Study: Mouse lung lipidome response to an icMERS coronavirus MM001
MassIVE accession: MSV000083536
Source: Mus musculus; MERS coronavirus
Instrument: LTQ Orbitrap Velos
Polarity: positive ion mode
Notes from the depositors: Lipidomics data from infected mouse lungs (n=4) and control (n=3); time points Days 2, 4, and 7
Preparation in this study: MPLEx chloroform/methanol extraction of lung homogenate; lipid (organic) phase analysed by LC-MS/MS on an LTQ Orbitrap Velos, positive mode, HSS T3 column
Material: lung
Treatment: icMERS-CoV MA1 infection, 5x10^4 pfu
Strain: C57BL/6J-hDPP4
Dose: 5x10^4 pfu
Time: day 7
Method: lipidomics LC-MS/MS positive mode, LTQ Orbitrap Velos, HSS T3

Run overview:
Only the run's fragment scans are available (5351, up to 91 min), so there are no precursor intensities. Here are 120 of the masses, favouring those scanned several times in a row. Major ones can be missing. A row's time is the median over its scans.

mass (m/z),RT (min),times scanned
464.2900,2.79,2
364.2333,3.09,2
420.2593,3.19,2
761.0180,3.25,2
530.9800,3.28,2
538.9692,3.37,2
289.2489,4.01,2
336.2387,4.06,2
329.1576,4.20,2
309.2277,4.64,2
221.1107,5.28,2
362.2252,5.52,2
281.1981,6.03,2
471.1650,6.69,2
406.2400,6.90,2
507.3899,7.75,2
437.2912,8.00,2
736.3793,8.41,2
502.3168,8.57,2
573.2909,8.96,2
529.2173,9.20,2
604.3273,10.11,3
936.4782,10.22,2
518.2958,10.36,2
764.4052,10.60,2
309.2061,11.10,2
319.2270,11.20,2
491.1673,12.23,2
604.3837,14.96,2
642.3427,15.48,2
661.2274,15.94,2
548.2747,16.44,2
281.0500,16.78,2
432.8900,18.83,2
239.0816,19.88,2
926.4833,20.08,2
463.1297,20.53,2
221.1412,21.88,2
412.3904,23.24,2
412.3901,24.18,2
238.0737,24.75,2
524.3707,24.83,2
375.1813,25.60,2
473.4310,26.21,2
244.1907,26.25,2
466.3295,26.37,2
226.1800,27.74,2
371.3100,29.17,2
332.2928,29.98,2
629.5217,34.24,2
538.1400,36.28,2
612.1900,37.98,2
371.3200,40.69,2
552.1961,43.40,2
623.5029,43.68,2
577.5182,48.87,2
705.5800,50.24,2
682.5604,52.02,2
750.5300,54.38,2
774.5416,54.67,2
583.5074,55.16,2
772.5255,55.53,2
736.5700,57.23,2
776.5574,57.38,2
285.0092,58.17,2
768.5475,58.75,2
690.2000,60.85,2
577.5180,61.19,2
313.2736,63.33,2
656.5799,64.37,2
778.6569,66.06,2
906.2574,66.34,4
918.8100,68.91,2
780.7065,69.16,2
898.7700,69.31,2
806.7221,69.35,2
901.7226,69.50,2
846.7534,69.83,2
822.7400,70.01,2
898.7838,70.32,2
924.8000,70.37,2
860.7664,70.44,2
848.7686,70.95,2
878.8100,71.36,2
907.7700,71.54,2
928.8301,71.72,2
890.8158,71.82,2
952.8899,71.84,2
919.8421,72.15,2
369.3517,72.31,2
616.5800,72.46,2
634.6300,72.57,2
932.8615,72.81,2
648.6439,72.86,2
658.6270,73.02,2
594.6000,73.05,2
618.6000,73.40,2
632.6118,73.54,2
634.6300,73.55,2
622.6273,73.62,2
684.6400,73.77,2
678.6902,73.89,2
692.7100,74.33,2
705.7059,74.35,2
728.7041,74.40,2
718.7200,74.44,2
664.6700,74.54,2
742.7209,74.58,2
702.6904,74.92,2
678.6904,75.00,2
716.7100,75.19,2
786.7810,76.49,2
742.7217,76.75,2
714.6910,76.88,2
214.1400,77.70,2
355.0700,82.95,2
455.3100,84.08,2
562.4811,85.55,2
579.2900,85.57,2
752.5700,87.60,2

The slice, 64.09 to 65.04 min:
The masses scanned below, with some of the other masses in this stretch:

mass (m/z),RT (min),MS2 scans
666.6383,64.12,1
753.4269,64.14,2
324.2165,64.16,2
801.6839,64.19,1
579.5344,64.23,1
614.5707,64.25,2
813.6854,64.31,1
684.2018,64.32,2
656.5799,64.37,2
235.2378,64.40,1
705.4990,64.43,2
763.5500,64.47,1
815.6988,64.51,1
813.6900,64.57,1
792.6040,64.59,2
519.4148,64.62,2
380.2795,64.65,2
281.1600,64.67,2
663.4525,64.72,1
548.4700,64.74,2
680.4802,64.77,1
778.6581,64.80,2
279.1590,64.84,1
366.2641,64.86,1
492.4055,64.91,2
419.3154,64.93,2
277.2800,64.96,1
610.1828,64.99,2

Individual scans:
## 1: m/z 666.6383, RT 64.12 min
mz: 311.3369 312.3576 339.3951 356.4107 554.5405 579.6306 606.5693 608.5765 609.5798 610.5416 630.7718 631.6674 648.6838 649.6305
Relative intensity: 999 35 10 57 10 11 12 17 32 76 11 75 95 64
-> Ion formula probably C42H84NO4+. Much of the strong signal is not assigned to this ion.

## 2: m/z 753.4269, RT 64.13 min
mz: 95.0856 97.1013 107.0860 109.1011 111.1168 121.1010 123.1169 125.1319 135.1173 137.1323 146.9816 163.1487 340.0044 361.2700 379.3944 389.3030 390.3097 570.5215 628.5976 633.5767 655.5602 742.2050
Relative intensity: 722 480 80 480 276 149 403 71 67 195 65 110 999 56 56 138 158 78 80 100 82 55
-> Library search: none. No confident formula. Low-mass fragments fit 163.1487 C12H19+, 137.1323 C10H17+, 135.1173 C10H15+, 125.1319 C9H17+, 123.1169 C9H15+, 121.1010 C9H13+, 111.1168 C8H15+, 109.1011 C8H13+, 107.0860 C8H11+, 97.1013 C7H13+, 95.0856 C7H11+.

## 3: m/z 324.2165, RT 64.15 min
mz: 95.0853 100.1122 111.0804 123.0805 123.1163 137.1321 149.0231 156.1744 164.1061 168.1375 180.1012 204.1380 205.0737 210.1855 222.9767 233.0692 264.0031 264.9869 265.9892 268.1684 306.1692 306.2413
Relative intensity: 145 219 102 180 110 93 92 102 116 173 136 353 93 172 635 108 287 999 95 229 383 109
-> Ion formula probably C18H30NO4+. A better scan would help confirm this.

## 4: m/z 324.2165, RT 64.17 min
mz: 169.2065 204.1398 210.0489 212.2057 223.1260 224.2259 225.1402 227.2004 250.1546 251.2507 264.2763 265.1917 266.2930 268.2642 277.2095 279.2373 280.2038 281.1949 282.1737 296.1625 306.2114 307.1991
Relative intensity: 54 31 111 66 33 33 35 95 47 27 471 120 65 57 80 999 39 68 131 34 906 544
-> Ion formula probably C18H30NO4+.

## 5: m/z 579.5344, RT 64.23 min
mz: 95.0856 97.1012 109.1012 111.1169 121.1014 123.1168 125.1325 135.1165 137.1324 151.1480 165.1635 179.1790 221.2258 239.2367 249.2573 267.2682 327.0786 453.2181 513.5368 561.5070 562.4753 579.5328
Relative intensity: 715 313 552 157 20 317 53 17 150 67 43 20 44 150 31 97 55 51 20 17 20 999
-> Ion formula probably C37H71O4+.
Assigned peaks: 95.0856 C7H11+; 97.1012 C7H13+; 109.1012 C8H13+; 111.1169 C8H15+; 123.1168 C9H15+; 125.1325 C9H17+; 137.1324 C10H17+; 151.1480 C11H19+; 165.1635 C12H21+; 221.2258 C16H29+; 239.2367 C16H31O+; 249.2573 C18H33+; 267.2682 C18H35O+; 579.5328 precursor

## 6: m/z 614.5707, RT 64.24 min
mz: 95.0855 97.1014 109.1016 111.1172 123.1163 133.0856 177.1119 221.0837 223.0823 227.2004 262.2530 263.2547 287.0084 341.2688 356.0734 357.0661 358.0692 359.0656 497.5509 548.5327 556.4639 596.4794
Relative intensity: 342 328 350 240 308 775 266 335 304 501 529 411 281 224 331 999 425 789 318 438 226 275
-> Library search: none. No confident formula. Low-mass fragments fit 123.1163 C9H15+, 111.1172 C8H15+, 109.1016 C8H13+, 97.1014 C7H13+, 95.0855 C7H11+.

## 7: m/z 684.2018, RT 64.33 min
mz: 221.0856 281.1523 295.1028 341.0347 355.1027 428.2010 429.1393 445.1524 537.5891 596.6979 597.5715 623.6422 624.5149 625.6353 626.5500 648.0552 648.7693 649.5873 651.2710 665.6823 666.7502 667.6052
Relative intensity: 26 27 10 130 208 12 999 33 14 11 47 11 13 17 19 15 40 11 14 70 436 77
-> Reads as siloxane background ion. A better scan would help confirm this. Confidence 0.93.

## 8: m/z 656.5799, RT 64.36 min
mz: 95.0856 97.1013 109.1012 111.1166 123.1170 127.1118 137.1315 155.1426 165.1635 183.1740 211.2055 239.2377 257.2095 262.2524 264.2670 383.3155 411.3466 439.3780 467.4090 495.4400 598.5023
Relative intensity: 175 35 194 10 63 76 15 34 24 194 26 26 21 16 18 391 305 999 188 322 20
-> [M+NH4]+ of TG 36:0, C39H74O6 (rule-based lipid annotation).
Assigned peaks: 95.0856 C7H11+; 109.1012 C8H13+; 123.1170 C9H15+; 127.1118 C8H15O+; 183.1740 C12H23O+; 383.3155 C23H43O4+; 411.3466 C25H47O4+; 439.3780 C27H51O4+; 467.4090 C29H55O4+; 495.4400 C31H59O4+

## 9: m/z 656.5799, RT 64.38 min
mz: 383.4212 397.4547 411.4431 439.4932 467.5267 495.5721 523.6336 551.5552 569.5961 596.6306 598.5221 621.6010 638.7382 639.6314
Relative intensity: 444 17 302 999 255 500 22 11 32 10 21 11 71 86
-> The ion is C39H78NO6+. A better scan would help confirm this.

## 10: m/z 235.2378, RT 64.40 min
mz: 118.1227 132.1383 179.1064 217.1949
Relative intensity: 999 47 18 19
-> The ion is C12H31N2O2+. Confidence 0.97.
Assigned peaks: 118.1227 C6H16NO+; 132.1383 C7H18NO+

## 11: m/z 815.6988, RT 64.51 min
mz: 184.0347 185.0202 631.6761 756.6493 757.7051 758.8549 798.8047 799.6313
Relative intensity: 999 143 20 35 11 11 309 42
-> Ion formula probably C47H96N2O6P+. A better scan would help confirm this. Much of the strong signal is not assigned to this ion.

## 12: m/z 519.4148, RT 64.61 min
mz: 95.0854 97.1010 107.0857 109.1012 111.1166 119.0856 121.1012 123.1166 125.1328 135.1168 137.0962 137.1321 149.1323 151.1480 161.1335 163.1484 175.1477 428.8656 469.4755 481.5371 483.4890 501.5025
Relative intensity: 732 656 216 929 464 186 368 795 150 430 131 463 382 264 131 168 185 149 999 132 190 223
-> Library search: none. No confident formula. Low-mass fragments fit 163.1484 C12H19+, 161.1335 C12H17+, 151.1480 C11H19+, 149.1323 C11H17+, 137.1321 C10H17+, 135.1168 C10H15+, 125.1328 C9H17+, 123.1166 C9H15+, 121.1012 C9H13+, 119.0856 C9H11+, 111.1166 C8H15+, 109.1012 C8H13+, 107.0857 C8H11+, 97.1010 C7H13+, 95.0854 C7H11+.

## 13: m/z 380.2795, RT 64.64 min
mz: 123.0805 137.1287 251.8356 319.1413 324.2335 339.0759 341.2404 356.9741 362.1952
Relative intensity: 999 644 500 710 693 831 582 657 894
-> Ion formula probably C22H38NO4+.

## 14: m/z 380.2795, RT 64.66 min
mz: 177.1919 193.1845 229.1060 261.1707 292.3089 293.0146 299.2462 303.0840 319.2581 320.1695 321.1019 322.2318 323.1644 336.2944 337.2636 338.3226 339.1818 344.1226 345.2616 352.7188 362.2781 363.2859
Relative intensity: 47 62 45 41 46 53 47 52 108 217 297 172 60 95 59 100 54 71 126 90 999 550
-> Ion formula probably C22H38NO4+. A better scan would help confirm this. Much of the strong signal is not assigned to this ion.

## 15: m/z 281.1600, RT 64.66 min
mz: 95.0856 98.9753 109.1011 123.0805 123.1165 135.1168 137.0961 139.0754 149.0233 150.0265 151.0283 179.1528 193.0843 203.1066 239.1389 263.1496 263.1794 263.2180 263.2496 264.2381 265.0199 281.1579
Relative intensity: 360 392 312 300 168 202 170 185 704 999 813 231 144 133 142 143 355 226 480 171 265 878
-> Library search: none. No confident formula. Neutral losses: H2O to 263.1496.

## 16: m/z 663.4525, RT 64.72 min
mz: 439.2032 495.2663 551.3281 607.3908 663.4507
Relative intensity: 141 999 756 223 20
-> Likely Tris(2,4-di-tert-butylphenyl)phosphate, CC(C)(C)c1ccc(OP(=O)(Oc2ccc(C(C)(C)C)cc2C(C)(C)C)Oc2ccc(C(C)(C)C)cc2C(C)(C)C)c(C(C)(C)C)c1 (C42H63O4P, [M+H]+). Confidence 0.80. Likely class: Organic phosphoric acids and derivatives.
Candidates for C42H63O4P [M+H]+, with the chance of each: Tris(2,4-di-tert-butylphenyl)phosphate, CC(C)(C)c1ccc(OP(=O)(Oc2ccc(C(C)(C)C)cc2C(C)(C)C)Oc2ccc(C(C)(C)C)cc2C(C)(C)C)c(C(C)(C)C)c1 (0.80); tris(3,5-ditert-butylphenyl) phosphate, CC(C)(C)c1cc(OP(=O)(Oc2cc(C(C)(C)C)cc(C(C)(C)C)c2)Oc2cc(C(C)(C)C)cc(C(C)(C)C)c2)cc(C(C)(C)C)c1 (0.04); none of these (0.16)
Assigned peaks: 439.2032 C26H32O4P+; 495.2663 C30H40O4P+; 551.3281 C34H48O4P+; 607.3908 C38H56O4P+; 663.4507 precursor

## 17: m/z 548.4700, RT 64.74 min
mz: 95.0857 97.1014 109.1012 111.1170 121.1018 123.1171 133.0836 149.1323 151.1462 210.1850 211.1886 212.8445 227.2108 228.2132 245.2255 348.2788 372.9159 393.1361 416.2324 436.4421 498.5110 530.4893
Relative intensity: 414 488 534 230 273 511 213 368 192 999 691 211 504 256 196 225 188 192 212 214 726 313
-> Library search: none. No confident formula. Low-mass fragments fit 149.1323 C11H17+, 123.1171 C9H15+, 121.1018 C9H13+, 111.1170 C8H15+, 109.1012 C8H13+, 97.1014 C7H13+, 95.0857 C7H11+.

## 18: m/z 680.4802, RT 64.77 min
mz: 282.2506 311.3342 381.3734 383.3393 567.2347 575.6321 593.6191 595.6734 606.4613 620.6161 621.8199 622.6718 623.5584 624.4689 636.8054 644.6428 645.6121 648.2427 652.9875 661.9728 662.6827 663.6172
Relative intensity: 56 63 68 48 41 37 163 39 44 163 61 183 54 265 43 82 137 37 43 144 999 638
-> Ion formula probably C42H67NO4P+. Another ion of the same compound would help confirm this.

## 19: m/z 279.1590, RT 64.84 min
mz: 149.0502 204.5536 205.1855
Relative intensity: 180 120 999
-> Ion formula probably C16H23O4+. Much of the strong signal is not assigned to this ion.

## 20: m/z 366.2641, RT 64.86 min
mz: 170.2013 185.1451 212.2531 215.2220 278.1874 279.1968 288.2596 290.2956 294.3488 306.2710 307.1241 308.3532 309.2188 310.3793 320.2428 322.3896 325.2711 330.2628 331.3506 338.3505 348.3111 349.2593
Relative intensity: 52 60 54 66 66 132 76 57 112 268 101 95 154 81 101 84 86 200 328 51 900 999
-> Ion formula probably C21H36NO4+.

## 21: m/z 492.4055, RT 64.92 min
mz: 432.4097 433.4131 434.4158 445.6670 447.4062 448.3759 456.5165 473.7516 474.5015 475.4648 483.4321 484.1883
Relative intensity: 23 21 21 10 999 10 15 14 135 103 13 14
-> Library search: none. Tentative formulas, best first: C30H54NO4+ 0.22.

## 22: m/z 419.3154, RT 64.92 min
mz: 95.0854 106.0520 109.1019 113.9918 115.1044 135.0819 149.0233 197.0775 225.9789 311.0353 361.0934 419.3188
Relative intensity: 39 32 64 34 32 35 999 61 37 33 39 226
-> [M+H]+ of C26H42O4; a weak lead is Diisononyl phthalate, CC(C)CCCCCCOC(=O)c1ccccc1C(=O)OCCCCCCC(C)C or something close to it. Confidence 0.61.
Assigned peaks: 109.1019 C8H13+; 149.0233 C8H5O3+; 419.3188 precursor

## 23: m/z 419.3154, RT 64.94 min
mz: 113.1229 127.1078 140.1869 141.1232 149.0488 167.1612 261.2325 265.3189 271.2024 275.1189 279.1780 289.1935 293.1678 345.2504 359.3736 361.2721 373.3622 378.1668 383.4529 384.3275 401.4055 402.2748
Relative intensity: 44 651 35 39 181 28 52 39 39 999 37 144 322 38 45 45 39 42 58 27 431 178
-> Ion formula probably C26H43O4+. Much of the strong signal is not assigned to this ion.

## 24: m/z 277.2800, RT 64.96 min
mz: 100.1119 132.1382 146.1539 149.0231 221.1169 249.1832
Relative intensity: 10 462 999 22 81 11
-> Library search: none. No confident formula.

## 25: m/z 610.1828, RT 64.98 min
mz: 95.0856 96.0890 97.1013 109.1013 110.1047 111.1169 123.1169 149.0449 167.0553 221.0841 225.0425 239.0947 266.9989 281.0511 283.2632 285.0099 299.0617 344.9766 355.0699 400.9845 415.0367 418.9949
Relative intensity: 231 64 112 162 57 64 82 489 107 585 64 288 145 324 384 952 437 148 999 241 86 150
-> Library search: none. No confident formula. Low-mass fragments fit 123.1169 C9H15+, 111.1169 C8H15+, 109.1013 C8H13+, 97.1013 C7H13+, 95.0856 C7H11+.

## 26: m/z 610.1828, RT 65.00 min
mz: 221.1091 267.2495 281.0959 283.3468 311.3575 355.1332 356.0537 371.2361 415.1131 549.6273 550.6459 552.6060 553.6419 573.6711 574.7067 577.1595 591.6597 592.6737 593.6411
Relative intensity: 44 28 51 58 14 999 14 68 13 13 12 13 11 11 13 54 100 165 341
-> Reads as siloxane background ion. A better scan would help confirm this. Confidence 0.93.

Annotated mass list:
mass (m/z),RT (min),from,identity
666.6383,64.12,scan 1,tentatively C42H84NO4+ (the spectrum may be mixed)
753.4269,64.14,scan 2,no label
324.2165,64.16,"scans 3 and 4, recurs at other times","tentatively C18H30NO4+ (perhaps background, or a peak's tail)"
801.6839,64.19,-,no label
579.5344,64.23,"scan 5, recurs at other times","tentatively C37H71O4+ (perhaps background, or a peak's tail)"
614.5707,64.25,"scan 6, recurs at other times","no label (perhaps background, or a peak's tail)"
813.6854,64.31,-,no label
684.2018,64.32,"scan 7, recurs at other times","probably a siloxane background ion (perhaps background, or a peak's tail)"
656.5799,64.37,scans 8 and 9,"TG 36:0, C39H74O6 [M+NH4]+"
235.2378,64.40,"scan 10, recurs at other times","C12H31N2O2+ (perhaps background, or a peak's tail)"
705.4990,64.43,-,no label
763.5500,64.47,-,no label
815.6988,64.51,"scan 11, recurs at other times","tentatively C47H96N2O6P+ (the spectrum may be mixed) (perhaps background, or a peak's tail)"
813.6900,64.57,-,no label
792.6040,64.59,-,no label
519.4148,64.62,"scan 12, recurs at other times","no label (perhaps background, or a peak's tail)"
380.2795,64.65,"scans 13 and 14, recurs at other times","tentatively C22H38NO4+ (perhaps background, or a peak's tail)"
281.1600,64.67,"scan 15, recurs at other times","no label (perhaps background, or a peak's tail)"
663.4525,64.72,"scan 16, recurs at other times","likely Tris(2,4-di-tert-butylphenyl)phosphate, C42H63O4P [M+H]+, usually a lab contaminant (perhaps background, or a peak's tail)"
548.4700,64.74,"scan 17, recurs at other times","no label (perhaps background, or a peak's tail)"
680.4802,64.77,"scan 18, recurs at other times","tentatively C42H67NO4P+ (perhaps background, or a peak's tail)"
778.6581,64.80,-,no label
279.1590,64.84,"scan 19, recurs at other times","tentatively C16H23O4+ (the spectrum may be mixed) (perhaps background, or a peak's tail)"
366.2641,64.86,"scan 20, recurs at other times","tentatively C21H36NO4+ (perhaps background, or a peak's tail)"
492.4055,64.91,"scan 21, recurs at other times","no label (perhaps background, or a peak's tail)"
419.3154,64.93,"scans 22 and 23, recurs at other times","tentatively Diisononyl phthalate or an isomer, C26H42O4 [M+H]+, usually a lab contaminant (perhaps background, or a peak's tail)"
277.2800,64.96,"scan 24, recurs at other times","no label (perhaps background, or a peak's tail)"
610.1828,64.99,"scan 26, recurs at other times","probably a siloxane background ion (perhaps background, or a peak's tail)"